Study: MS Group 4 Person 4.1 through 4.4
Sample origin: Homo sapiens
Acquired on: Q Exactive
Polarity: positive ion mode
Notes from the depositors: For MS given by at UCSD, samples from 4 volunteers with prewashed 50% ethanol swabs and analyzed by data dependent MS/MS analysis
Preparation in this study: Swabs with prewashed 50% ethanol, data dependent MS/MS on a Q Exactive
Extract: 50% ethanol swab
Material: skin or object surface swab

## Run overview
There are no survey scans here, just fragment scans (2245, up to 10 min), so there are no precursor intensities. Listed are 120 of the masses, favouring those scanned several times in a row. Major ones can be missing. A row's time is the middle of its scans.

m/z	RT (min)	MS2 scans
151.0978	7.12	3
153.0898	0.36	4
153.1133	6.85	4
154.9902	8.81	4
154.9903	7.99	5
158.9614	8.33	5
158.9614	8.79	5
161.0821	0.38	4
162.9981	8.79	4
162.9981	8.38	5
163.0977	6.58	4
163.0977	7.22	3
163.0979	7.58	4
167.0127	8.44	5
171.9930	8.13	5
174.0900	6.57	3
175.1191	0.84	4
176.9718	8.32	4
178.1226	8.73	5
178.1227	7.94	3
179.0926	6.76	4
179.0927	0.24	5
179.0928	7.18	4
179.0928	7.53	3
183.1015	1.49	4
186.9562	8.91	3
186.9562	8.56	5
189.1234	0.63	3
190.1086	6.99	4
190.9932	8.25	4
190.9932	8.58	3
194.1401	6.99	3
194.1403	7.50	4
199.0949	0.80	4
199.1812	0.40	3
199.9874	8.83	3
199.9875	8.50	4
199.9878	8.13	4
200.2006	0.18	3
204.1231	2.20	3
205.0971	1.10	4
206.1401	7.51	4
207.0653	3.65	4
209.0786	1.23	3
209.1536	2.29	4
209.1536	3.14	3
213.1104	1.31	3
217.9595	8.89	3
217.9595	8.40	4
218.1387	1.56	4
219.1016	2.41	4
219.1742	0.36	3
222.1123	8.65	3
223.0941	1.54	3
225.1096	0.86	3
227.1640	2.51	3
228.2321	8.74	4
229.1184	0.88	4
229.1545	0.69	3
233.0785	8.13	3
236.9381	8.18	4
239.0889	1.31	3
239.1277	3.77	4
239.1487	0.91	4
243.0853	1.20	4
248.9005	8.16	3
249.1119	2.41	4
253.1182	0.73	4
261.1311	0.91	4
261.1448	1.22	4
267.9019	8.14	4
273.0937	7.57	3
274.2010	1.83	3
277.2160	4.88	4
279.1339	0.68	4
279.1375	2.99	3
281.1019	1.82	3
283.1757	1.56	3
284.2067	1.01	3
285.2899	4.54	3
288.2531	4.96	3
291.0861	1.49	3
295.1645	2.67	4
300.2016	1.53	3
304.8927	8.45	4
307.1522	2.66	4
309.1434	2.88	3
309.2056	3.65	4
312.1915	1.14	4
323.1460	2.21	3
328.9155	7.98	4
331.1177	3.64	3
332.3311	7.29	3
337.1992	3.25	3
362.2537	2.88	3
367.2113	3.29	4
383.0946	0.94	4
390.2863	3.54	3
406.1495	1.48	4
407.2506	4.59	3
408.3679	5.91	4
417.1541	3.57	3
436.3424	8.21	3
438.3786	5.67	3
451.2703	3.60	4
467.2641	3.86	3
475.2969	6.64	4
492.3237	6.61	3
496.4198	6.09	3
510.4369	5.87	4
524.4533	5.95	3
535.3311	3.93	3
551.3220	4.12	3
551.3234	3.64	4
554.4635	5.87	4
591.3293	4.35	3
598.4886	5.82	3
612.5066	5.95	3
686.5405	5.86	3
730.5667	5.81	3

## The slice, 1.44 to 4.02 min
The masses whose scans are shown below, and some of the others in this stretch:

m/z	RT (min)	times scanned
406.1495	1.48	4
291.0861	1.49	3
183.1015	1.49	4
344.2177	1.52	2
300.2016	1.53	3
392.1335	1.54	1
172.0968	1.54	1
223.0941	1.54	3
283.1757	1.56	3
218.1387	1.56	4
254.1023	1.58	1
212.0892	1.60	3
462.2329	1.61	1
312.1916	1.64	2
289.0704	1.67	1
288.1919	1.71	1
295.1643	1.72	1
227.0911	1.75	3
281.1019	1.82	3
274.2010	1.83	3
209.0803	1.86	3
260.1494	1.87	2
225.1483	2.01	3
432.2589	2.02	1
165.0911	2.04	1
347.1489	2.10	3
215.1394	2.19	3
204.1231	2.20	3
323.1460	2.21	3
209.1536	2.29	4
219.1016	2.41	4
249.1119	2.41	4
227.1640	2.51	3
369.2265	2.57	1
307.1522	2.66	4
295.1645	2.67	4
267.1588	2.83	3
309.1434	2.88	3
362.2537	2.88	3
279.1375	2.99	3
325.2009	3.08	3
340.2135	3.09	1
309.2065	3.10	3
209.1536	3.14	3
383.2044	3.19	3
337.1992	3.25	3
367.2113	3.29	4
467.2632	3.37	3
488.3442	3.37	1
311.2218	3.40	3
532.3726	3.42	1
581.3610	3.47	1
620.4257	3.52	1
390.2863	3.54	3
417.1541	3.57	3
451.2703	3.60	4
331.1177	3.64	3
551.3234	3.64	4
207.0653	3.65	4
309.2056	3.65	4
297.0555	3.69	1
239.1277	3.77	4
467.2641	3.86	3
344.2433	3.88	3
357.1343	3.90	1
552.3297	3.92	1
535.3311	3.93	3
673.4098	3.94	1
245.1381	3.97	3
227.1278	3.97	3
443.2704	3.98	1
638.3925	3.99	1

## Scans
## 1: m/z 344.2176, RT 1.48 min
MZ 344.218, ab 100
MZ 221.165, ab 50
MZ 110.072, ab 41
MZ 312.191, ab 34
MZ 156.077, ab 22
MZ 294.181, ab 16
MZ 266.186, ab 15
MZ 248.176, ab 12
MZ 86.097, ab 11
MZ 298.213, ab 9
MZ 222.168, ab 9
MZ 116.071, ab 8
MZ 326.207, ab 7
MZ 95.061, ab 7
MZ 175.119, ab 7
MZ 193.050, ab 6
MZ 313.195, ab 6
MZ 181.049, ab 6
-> Formula only (level 4): C16H29N3O5, [M+H]+.
Peak assignments: 86.097 C5H12N+; 95.061 C5H7N2+; 110.072 C5H8N3+; 116.071 C5H10NO2+; 156.077 C6H10N3O2+ (loss of C10H20O3); 181.049 C9H9O4+; 221.165 C13H21N2O+ (loss of C3H9NO4); 248.176 C14H22N3O+; 266.186 C14H24N3O2+ (loss of C2H6O3); 294.181 C15H24N3O3+; 298.213 C15H28N3O3+ (loss of CH2O2); 312.191 C15H26N3O4+ (loss of CH4O); 326.207 C16H28N3O4+ (loss of H2O); 344.218 precursor

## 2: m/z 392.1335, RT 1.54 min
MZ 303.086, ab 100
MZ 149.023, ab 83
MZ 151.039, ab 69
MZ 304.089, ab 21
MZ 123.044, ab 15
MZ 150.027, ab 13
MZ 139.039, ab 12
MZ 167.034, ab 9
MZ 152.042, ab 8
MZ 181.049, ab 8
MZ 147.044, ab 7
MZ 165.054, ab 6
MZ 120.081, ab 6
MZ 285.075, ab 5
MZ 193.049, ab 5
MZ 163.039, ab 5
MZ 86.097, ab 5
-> C19H22NO8+; most likely C19H18O8 as [M+NH4]+. No structure assigned. Estimated probability 0.89.
Peak assignments: 123.044 C7H7O2+; 139.039 C7H7O3+; 147.044 C9H7O2+; 149.023 C8H5O3+; 151.039 C8H7O3+; 163.039 C9H7O3+; 165.054 C9H9O3+; 167.034 C8H7O4+; 181.049 C9H9O4+; 193.049 C10H9O4+ (loss of C9H13NO4); 285.075 C16H13O5+ (loss of C3H9NO3); 303.086 C16H15O6+ (loss of C3H7NO2)

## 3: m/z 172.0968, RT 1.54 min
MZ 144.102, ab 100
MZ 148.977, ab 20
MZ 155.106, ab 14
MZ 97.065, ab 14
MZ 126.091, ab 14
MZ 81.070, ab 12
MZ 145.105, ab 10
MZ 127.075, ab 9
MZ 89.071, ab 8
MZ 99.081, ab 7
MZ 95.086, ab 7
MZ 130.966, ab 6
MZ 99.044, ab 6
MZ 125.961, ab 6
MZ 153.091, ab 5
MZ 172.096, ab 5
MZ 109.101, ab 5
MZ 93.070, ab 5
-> The ion is C8H14NO3+. Estimated probability 0.99.
Peak assignments: 81.070 C6H9+ (loss of C2H5NO3); 93.070 C7H9+ (loss of CH5NO3); 95.086 C7H11+ (loss of CH3NO3); 97.065 C6H9O+ (loss of C2H5NO2); 99.044 C5H7O2+ (loss of C3H7NO); 99.081 C6H11O+ (loss of C2H3NO2); 126.091 C7H12NO+ (loss of CH2O2); 127.075 C7H11O2+ (loss of CH3NO); 144.102 C7H14NO2+ (loss of CO); 172.096 precursor

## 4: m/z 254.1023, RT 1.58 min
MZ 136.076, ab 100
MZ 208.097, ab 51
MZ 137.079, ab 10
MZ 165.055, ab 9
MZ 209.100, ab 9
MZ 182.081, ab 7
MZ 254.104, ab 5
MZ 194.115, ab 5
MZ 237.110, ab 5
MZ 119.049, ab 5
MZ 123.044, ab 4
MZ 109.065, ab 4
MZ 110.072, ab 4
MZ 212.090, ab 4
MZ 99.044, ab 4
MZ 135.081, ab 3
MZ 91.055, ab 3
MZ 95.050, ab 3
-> Likely N-Lactoyl-tyrosine (N-Lac-Tyr), CC(O)C(=O)NC(Cc1ccc(O)cc1)C(=O)O (C12H15NO5, [M+H]+). Estimated probability 0.86. Likely class: Carboxylic acids and derivatives.
Candidates for C12H15NO5 [M+H]+, with the chance of each: N-Lactoyl-tyrosine (N-Lac-Tyr), CC(O)C(=O)NC(Cc1ccc(O)cc1)C(=O)O: 0.86; not listed: 0.14
Peak assignments: 119.049 C8H7O+ (loss of C4H9NO4); 123.044 C7H7O2+ (loss of C5H9NO3); 136.076 C8H10NO+ tyrosine immonium; 165.055 C9H9O3+ (*C(Cc1ccc(O)cc1)C(=O)O); 182.081 C9H12NO3+ (*NC(Cc1ccc(O)cc1)C(=O)O); 208.097 C11H14NO3+ (loss of CH2O2); 254.104 precursor

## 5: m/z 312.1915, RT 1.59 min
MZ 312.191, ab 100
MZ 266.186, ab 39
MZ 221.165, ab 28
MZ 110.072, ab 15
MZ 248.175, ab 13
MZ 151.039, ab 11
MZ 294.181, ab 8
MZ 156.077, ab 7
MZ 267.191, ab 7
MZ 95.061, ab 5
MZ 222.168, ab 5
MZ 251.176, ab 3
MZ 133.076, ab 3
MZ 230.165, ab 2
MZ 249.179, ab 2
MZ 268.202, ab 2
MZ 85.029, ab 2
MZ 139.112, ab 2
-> The ion is C15H26N3O4+. Estimated probability 0.93. Likely class: Carboxylic acids and derivatives.
Peak assignments: 85.029 C4H5O2+; 95.061 C5H7N2+; 110.072 C5H8N3+; 133.076 C8H9N2+ (loss of C7H17NO4); 139.112 C9H15O+ (loss of C6H11N3O3); 151.039 C8H7O3+ (loss of C7H19N3O); 156.077 C6H10N3O2+ (loss of C9H16O2); 221.165 C13H21N2O+ (loss of C2H5NO3); 230.165 C14H20N3+; 248.175 C14H22N3O+ (loss of CH2O2 + H2O); 251.176 C14H23N2O2+ (loss of CH3NO2); 266.186 C14H24N3O2+ (loss of CH2O2); 268.202 C14H26N3O2+ (loss of CO2); 294.181 C15H24N3O3+ (loss of H2O); 312.191 precursor

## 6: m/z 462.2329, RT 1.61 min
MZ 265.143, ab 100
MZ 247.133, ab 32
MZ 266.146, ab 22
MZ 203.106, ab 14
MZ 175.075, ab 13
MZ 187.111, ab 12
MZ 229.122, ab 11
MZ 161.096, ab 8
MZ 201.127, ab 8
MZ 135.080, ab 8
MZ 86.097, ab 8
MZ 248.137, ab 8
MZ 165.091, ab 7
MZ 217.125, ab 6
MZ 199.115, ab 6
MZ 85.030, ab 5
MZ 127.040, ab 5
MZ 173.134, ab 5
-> C21H36NO10+; most likely C21H32O10 as [M+NH4]+. No structure assigned. Estimated probability 0.98. Likely class: Prenol lipids.
Candidates for C21H32O10 [M+NH4]+, with the chance of each: dihydrophaseic acid 4-O-glucoside, CC(C=CC1(O)C2(C)COC1(C)CC(OC1OC(CO)C(O)C(O)C1O)C2)=CC(=O)O: 0.27; CC1C2(OC3OC(CO)C(O)C(O)C3O)CC34CC(=O)OC3(CC(O)C4C)C1(C)CO2: 0.05; not listed: 0.68
Peak assignments: 135.080 C9H11O+; 161.096 C11H13O+; 165.091 C10H13O2+; 175.075 C11H11O2+; 187.111 C13H15O+; 201.127 C14H17O+; 203.106 C13H15O2+; 229.122 C15H17O2+; 247.133 C15H19O3+; 265.143 C15H21O4+ (loss of C6H15NO6)

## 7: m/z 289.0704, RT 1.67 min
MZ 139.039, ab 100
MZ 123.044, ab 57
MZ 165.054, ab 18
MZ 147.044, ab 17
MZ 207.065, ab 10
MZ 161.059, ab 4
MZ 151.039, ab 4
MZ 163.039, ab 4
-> The ion is C15H13O6+. Estimated probability 0.99. Likely class: Flavonoids.
Peak assignments: 123.044 C7H7O2+ (loss of C8H6O4); 139.039 C7H7O3+ (loss of C8H6O3); 147.044 C9H7O2+ (loss of C6H6O4); 161.059 C10H9O2+ (loss of C5H4O4); 165.054 C9H9O3+ (loss of C6H4O3); 207.065 C11H11O4+ (loss of C4H2O2)

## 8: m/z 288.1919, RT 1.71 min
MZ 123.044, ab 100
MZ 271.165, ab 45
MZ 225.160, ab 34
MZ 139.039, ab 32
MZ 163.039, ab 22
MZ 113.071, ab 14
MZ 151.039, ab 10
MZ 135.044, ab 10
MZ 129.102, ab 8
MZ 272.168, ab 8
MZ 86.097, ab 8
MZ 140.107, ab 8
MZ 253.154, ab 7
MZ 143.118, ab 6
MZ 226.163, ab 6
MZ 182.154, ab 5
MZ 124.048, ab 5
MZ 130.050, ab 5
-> C13H26N3O4+; most likely C13H25N3O4 as [M+H]+. No structure assigned. Estimated probability 0.86. Likely class: Carboxylic acids and derivatives.
Candidates for C13H25N3O4 [M+H]+, with the chance of each: Citrulline-C7:0, CCCCCCC(=O)NC(CCCNC(N)=O)C(=O)O (in silico): 0.10; not listed: 0.90
Peak assignments: 86.097 C5H12N+; 113.071 C5H9N2O+ (loss of C8H17NO3); 123.044 C7H7O2+; 129.102 C6H13N2O+ (loss of C7H13NO3); 130.050 C5H8NO3+ (loss of C8H18N2O); 135.044 C8H7O2+; 139.039 C7H7O3+; 140.107 C8H14NO+ (loss of C5H12N2O3); 143.118 C7H15N2O+ (loss of C6H11NO3); 151.039 C8H7O3+; 182.154 C11H20NO+ (loss of C2H6N2O3); 225.160 C12H21N2O2+ (loss of CH5NO2); 253.154 C13H21N2O3+ (loss of H2O + NH3); 271.165 C13H23N2O4+ (loss of NH3)

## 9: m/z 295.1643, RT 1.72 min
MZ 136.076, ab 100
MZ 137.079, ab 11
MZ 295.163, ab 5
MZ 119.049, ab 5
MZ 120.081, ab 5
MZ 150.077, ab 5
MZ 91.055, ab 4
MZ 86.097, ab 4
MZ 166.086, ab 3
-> [M+H]+ of C15H22N2O4: H-Tyr-Leu-OH, CC(C)CC(NC(=O)C(N)Cc1ccc(O)cc1)C(=O)O, or an isomer much like it. Estimated probability 0.93. Likely class: Carboxylic acids and derivatives.
Candidates for C15H22N2O4 [M+H]+, with the chance of each: H-Tyr-Leu-OH, CC(C)CC(NC(=O)C(N)Cc1ccc(O)cc1)C(=O)O: 0.40; H-Tyr-Ile-OH, CCC(C)C(NC(=O)C(N)Cc1ccc(O)cc1)C(=O)O: 0.09; not listed: 0.51
Peak assignments: 86.097 C5H12N+; 91.055 C7H7+; 119.049 C8H7O+ (loss of C7H16N2O3); 120.081 C8H10N+ (loss of C7H13NO4); 136.076 C8H10NO+ (loss of C7H13NO3); 295.163 precursor

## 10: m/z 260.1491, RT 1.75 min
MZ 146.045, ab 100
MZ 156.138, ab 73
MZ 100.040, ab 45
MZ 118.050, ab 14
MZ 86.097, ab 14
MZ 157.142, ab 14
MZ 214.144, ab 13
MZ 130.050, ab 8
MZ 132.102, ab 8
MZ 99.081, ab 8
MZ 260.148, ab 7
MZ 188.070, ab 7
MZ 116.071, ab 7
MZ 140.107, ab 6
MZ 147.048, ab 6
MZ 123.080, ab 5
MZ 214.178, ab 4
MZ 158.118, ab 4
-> C12H22NO5+; most likely C12H21NO5 as [M+H]+. No structure assigned. Estimated probability 0.96. Likely class: Carboxylic acids and derivatives.
Peak assignments: 86.097 C5H12N+ (loss of C7H10O5); 99.081 C6H11O+ (loss of C6H11NO4); 100.040 C4H6NO2+ (loss of C8H16O3); 116.071 C5H10NO2+ (loss of C7H12O3); 118.050 C4H8NO3+ (loss of C8H14O2); 123.080 C8H11O+ (loss of C4H11NO4); 130.050 C5H8NO3+ (loss of C7H14O2); 132.102 C6H14NO2+ (loss of C6H8O3); 140.107 C8H14NO+ (loss of C4H8O4); 146.045 C5H8NO4+ (loss of C7H14O); 156.138 C9H18NO+ (loss of C3H4O4); 214.144 C11H20NO3+ (loss of CH2O2); 260.148 precursor

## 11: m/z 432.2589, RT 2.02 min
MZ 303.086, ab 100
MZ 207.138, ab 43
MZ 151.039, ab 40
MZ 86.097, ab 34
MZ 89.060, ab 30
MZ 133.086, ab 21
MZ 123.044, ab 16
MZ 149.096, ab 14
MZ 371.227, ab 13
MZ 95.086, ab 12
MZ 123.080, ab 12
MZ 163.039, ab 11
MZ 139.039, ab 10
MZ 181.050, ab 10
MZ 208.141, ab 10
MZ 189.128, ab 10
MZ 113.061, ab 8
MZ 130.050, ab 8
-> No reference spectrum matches. No confident formula. By mass alone: 149.096 C10H13O+, 139.039 C7H7O3+, 133.086 C6H13O3+, 130.050 C5H8NO3+, 123.080 C8H11O+, 123.044 C7H7O2+, 95.086 C7H11+, 89.060 C4H9O2+, 86.097 C5H12N+. Commonly read as 133.086 (polyethylene glycol unit), 89.060 (polyethylene glycol unit), 86.097 (leucine or isoleucine immonium), though other structures fit.

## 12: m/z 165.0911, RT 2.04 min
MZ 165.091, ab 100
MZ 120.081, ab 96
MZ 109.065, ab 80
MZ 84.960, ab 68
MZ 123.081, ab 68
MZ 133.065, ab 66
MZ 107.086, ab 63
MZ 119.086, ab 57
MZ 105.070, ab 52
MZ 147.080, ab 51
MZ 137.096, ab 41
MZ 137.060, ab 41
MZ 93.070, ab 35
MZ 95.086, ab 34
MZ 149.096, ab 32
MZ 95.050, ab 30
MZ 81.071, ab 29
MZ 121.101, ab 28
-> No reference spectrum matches. No confident formula. Losses from the precursor: CH4O to 133.065, C2H2O to 123.081, CH2O2 to 119.086, C2H4O2 to 105.070. By mass alone: 149.096 C10H13O+, 123.081 C8H11O+, 121.101 C9H13+, 120.081 C8H10N+, 119.086 C9H11+, 109.065 C7H9O+, 107.086 C8H11+, 105.070 C8H9+, 95.086 C7H11+, 95.050 C6H7O+, 93.070 C7H9+, 81.071 C6H9+. Commonly read as 120.081 (phenylalanine immonium), though other structures fit.

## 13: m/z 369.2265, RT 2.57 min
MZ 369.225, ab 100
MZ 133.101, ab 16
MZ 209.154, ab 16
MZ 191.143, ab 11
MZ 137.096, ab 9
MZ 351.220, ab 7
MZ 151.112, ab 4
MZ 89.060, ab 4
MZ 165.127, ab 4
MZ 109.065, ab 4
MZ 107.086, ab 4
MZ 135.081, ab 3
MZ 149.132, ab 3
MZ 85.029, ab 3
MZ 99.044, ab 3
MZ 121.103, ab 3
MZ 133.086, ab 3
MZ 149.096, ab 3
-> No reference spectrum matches. Ranked ion formulas (unconfirmed): C20H33O6+, score 0.62. Under C20H33O6+: fragment formulas: 209.154 C13H21O2+, 191.143 C13H19O+, 165.127 C11H17O+, 151.112 C10H15O+, 149.132 C11H17+, 149.096 C10H13O+, 137.096 C9H13O+, 135.081 C9H11O+, 133.101 C10H13+, 133.086 C6H13O3+, 109.065 C7H9O+, 107.086 C8H11+, 99.044 C5H7O2+, 89.060 C4H9O2+, 85.029 C4H5O2+.

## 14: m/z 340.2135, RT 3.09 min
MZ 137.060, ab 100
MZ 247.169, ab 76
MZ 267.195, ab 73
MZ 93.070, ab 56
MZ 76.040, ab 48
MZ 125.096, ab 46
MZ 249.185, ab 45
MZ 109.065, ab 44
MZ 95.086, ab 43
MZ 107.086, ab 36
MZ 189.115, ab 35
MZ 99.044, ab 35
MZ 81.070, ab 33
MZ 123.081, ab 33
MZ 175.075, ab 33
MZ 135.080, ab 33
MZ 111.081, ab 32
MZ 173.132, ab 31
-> Ion formula probably C18H30NO5+. Estimated probability 0.77.
Peak assignments: 76.040 C2H6NO2+; 81.070 C6H9+; 93.070 C7H9+; 95.086 C7H11+; 99.044 C5H7O2+; 107.086 C8H11+; 109.065 C7H9O+; 111.081 C7H11O+; 123.081 C8H11O+; 125.096 C8H13O+; 135.080 C9H11O+; 137.060 C8H9O2+; 173.132 C13H17+ (loss of C5H13NO5); 175.075 C11H11O2+; 189.115 C12H15NO+•; 247.169 C16H23O2+ (loss of C2H7NO3); 249.185 C16H25O2+ (loss of C2H5NO3); 267.195 C16H27O3+ (loss of C2H3NO2)

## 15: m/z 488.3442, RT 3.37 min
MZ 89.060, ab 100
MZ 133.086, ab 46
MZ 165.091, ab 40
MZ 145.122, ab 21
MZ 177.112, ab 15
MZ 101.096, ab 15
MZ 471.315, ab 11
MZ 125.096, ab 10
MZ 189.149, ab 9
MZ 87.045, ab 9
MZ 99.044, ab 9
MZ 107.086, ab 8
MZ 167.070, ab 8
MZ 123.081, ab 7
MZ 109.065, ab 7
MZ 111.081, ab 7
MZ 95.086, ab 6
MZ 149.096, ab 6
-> C22H50NO10+; most likely C22H46O10 as [M+NH4]+. No structure assigned. Estimated probability 0.86. Likely class: Organooxygen compounds.
Candidates for C22H46O10 [M+NH4]+, with the chance of each: CCCCOCCOCCOCCOCCOCCOCCOCCOCCOCCO: 0.38; CC(C)COCCOCCOCCOCCOCCOCCOCCOCCOCCO: 0.04; CCC(C)OCCOCCOCCOCCOCCOCCOCCOCCOCCO: 0.03; not listed: 0.55
Peak assignments: 87.045 C4H7O2+; 89.060 C4H9O2+; 95.086 C7H11+; 99.044 C5H7O2+; 101.096 C6H13O+; 107.086 C8H11+; 109.065 C7H9O+; 111.081 C7H11O+; 123.081 C8H11O+; 125.096 C8H13O+; 133.086 C6H13O3+; 145.122 C8H17O2+; 149.096 C10H13O+; 165.091 C10H13O2+; 167.070 C9H11O3+; 177.112 C8H17O4+; 189.149 C10H21O3+; 471.315 C22H47O10+ (loss of NH3)

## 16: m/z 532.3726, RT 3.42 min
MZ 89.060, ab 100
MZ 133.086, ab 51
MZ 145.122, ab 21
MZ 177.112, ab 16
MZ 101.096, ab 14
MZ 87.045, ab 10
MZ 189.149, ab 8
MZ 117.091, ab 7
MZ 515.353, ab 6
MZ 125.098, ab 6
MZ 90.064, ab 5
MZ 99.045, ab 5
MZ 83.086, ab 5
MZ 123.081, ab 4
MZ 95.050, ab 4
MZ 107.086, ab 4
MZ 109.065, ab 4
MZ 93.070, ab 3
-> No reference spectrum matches. Ranked ion formulas (unconfirmed): C26H56NNaO6P+, score 0.13. By mass alone: 145.122 C8H17O2+, 133.086 C6H13O3+, 117.091 C6H13O2+, 101.096 C6H13O+, 99.045 C5H7O2+, 89.060 C4H9O2+, 87.045 C4H7O2+. Commonly read as 133.086 (polyethylene glycol unit), 89.060 (polyethylene glycol unit), though other structures fit.

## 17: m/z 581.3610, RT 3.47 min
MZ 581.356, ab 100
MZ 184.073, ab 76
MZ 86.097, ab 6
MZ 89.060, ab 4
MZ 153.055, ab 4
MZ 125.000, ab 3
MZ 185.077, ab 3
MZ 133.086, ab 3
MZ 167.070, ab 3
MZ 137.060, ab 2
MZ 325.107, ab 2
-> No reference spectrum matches. No confident formula. By mass alone: 89.060 C4H9O2+, 86.097 C5H12N+.

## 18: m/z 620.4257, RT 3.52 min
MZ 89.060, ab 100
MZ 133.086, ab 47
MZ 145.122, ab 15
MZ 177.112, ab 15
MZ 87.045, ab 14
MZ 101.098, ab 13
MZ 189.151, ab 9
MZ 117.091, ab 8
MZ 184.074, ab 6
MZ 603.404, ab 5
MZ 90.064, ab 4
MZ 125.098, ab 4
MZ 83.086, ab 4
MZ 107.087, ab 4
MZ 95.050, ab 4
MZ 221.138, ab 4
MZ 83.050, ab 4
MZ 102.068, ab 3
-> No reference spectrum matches. Ranked ion formulas (unconfirmed): C32H63NO8P+, score 0.15. By mass alone: 133.086 C6H13O3+, 117.091 C6H13O2+, 89.060 C4H9O2+, 87.045 C4H7O2+. Commonly read as 133.086 (polyethylene glycol unit), 89.060 (polyethylene glycol unit), though other structures fit.

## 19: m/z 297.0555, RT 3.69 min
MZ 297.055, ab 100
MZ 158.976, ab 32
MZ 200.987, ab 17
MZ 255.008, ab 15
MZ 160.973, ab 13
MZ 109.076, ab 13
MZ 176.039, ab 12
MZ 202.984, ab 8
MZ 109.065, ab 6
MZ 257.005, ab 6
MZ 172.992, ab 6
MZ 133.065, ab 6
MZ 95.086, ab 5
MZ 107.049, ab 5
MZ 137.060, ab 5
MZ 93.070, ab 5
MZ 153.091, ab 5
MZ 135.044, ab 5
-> Likely imazalil, C=CCOC(Cn1ccnc1)c1ccc(Cl)cc1Cl (C14H14Cl2N2O, [M+H]+). Estimated probability 0.88.
Candidates for C14H14Cl2N2O [M+H]+, with the chance of each: imazalil, C=CCOC(Cn1ccnc1)c1ccc(Cl)cc1Cl: 0.88; not listed: 0.12
Peak assignments: 93.070 C7H9+; 95.086 C7H11+; 107.049 C7H7O+ (loss of C7H8Cl2N2); 109.065 C7H9O+ (loss of C7H6Cl2N2); 109.076 C6H9N2+ (loss of C8H6Cl2O); 133.065 C9H9O+ (loss of C5H6Cl2N2); 158.976 C7H5Cl2+ (loss of C7H10N2O); 172.992 C8H7Cl2+ (loss of C6H8N2O); 176.039 C11H9Cl+•; 200.987 C9H7Cl2O+ (loss of C5H8N2); 255.008 C11H9Cl2N2O+ (loss of C3H6); 297.055 precursor

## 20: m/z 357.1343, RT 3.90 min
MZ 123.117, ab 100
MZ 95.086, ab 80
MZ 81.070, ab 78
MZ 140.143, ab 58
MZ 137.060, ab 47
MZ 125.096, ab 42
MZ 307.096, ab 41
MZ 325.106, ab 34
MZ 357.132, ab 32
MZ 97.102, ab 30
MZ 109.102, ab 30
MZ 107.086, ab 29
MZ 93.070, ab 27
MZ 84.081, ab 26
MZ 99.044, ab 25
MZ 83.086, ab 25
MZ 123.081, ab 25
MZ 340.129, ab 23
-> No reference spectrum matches. No confident formula. By mass alone: 140.143 C9H18N+, 125.096 C8H13O+, 123.117 C9H15+, 123.081 C8H11O+, 109.102 C8H13+, 107.086 C8H11+, 99.044 C5H7O2+, 97.102 C7H13+, 95.086 C7H11+, 93.070 C7H9+, 84.081 C5H10N+, 83.086 C6H11+, 81.070 C6H9+. Commonly read as 84.081 (lysine or pipecolate immonium), though other structures fit.

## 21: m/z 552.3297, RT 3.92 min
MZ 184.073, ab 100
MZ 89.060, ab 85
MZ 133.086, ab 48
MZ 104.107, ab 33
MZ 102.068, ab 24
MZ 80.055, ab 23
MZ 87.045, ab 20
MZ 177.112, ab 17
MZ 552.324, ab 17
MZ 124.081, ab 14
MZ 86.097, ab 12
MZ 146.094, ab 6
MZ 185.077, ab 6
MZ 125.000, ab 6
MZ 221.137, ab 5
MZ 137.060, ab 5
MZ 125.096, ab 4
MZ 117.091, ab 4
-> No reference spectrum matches. Ranked ion formulas (unconfirmed): C26H51NO9P+, score 0.85. If right, neutral C26H50NO9P, [M+H]+. Under C26H51NO9P+: fragments: 221.137 C10H21O5+, 184.073 C5H15NO4P+, 177.112 C8H17O4+, 137.060 C8H9O2+, 133.086 C6H13O3+, 125.096 C8H13O+, 125.000 C2H6O4P+, 104.107 C5H14NO+, 89.060 C4H9O2+, 87.045 C4H7O2+, 86.097 C5H12N+.

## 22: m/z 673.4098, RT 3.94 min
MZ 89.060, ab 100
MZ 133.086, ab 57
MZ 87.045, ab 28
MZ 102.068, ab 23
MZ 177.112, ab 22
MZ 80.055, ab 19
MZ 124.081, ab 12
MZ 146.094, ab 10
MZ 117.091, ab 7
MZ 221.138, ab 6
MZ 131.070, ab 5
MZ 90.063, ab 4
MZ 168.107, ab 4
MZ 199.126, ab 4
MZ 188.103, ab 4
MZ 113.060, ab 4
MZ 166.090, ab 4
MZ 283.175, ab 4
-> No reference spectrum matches. No confident formula. By mass alone: 133.086 C6H13O3+, 131.070 C6H11O3+, 117.091 C6H13O2+, 89.060 C4H9O2+, 87.045 C4H7O2+. Commonly read as 133.086 (polyethylene glycol unit), 89.060 (polyethylene glycol unit), though other structures fit.

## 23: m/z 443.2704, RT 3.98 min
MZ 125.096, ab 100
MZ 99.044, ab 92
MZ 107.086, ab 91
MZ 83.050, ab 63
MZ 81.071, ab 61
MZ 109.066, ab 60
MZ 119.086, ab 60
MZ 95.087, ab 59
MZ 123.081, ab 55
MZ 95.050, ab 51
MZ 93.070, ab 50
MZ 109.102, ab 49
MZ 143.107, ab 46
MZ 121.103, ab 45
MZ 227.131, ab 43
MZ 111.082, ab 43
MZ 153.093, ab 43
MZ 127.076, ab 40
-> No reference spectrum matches. No confident formula. By mass alone: 143.107 C8H15O2+, 127.076 C7H11O2+, 125.096 C8H13O+, 123.081 C8H11O+, 119.086 C9H11+, 109.102 C8H13+, 107.086 C8H11+, 99.044 C5H7O2+, 95.050 C6H7O+, 93.070 C7H9+, 83.050 C5H7O+, 81.071 C6H9+.

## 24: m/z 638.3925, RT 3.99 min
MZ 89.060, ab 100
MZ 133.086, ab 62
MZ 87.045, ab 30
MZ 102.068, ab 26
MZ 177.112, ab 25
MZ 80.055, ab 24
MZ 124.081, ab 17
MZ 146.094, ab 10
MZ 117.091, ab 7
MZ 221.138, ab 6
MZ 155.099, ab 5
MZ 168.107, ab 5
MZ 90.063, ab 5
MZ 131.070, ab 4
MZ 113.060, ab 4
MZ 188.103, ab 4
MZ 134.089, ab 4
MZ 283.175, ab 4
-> C27H60NO15+; most likely C27H56O15 as [M+NH4]+. No structure assigned. Estimated probability 0.71.
Candidates for C27H56O15 [M+NH4]+, with the chance of each: OCCOCCOCCOCCOCCOCCOCC(O)COCCOCCOCCOCCOCCOCCO (in silico): 0.11; COC(O)COCCOCCOCCOCCOCCOCCOCCOCCOCCOCCOCCOCCO: 0.04; not listed: 0.85
Peak assignments: 87.045 C4H7O2+; 89.060 C4H9O2+; 117.091 C6H13O2+; 131.070 C6H11O3+; 133.086 C6H13O3+; 177.112 C8H17O4+; 221.138 C10H21O5+

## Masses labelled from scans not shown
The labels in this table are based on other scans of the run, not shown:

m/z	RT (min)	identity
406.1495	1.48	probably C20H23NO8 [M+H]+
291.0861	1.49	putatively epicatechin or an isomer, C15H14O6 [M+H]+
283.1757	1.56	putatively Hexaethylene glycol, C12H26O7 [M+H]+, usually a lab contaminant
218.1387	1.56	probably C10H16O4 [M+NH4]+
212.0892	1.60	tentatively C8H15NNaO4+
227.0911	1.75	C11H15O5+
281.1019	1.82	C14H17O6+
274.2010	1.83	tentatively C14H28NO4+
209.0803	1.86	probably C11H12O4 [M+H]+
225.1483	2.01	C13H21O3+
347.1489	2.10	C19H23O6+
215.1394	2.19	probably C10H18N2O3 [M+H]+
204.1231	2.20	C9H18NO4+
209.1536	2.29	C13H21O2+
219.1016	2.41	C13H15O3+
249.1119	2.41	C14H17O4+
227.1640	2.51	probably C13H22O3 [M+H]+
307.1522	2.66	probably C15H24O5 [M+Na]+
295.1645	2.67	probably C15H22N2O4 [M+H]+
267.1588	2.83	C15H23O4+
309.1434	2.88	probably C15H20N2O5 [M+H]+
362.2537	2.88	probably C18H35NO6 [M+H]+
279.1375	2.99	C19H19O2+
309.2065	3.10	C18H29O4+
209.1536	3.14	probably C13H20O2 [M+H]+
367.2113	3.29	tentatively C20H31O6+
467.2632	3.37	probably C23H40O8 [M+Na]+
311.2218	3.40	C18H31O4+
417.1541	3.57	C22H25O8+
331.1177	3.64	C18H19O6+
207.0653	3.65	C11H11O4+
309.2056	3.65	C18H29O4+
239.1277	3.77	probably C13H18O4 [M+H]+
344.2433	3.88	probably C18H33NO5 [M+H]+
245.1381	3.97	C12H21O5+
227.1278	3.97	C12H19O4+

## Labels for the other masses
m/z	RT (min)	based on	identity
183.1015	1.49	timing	probably [M+H-H2O]+ of the molecule that gives 218.1387 (C10H16O4)
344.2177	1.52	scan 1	probably C16H29N3O5 [M+H]+
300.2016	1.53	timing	probably [M+NH4]+ of the molecule that gives 283.1757 (putatively Hexaethylene glycol), usually a lab contaminant
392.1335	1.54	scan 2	probably C19H18O8 [M+NH4]+
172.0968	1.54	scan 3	C8H14NO3+
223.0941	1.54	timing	probably [M+Na]+ of the molecule that gives 218.1387 (C10H16O4)
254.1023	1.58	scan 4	likely N-Lactoyl-tyrosine (N-Lac-Tyr), C12H15NO5 [M+H]+
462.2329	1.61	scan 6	probably C21H32O10 [M+NH4]+
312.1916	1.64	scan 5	C15H26N3O4+
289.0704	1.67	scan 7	C15H13O6+
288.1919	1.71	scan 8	probably C13H25N3O4 [M+H]+
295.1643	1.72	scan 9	H-Tyr-Leu-OH or an isomer, C15H22N2O4 [M+H]+
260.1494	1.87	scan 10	probably C12H21NO5 [M+H]+
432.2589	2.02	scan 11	unlabelled
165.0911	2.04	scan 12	unlabelled
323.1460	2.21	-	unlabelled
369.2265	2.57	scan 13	unlabelled
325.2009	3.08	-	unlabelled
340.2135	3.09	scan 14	tentatively C18H30NO5+
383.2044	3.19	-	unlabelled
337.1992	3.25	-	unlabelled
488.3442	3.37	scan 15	probably C22H46O10 [M+NH4]+
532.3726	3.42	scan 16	unlabelled
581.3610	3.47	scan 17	unlabelled
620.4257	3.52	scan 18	unlabelled
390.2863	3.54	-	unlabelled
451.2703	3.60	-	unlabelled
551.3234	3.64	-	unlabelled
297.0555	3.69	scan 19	likely imazalil, C14H14Cl2N2O [M+H]+
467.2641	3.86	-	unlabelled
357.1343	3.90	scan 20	unlabelled
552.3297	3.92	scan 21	unlabelled
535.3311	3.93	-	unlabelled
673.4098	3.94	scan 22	unlabelled
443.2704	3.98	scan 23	unlabelled
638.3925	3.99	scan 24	probably C27H56O15 [M+NH4]+

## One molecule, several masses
- At 1.56 min, 2 masses probably come from one molecule, putatively Hexaethylene glycol (C12H26O7), usually a lab contaminant: 283.1757 [M+H]+ and 300.2016 [M+NH4]+.
- At 1.56 min, 3 masses probably come from one molecule, C10H16O4: 218.1387 [M+NH4]+, 223.0941 [M+Na]+ and 183.1015 [M+H-H2O]+.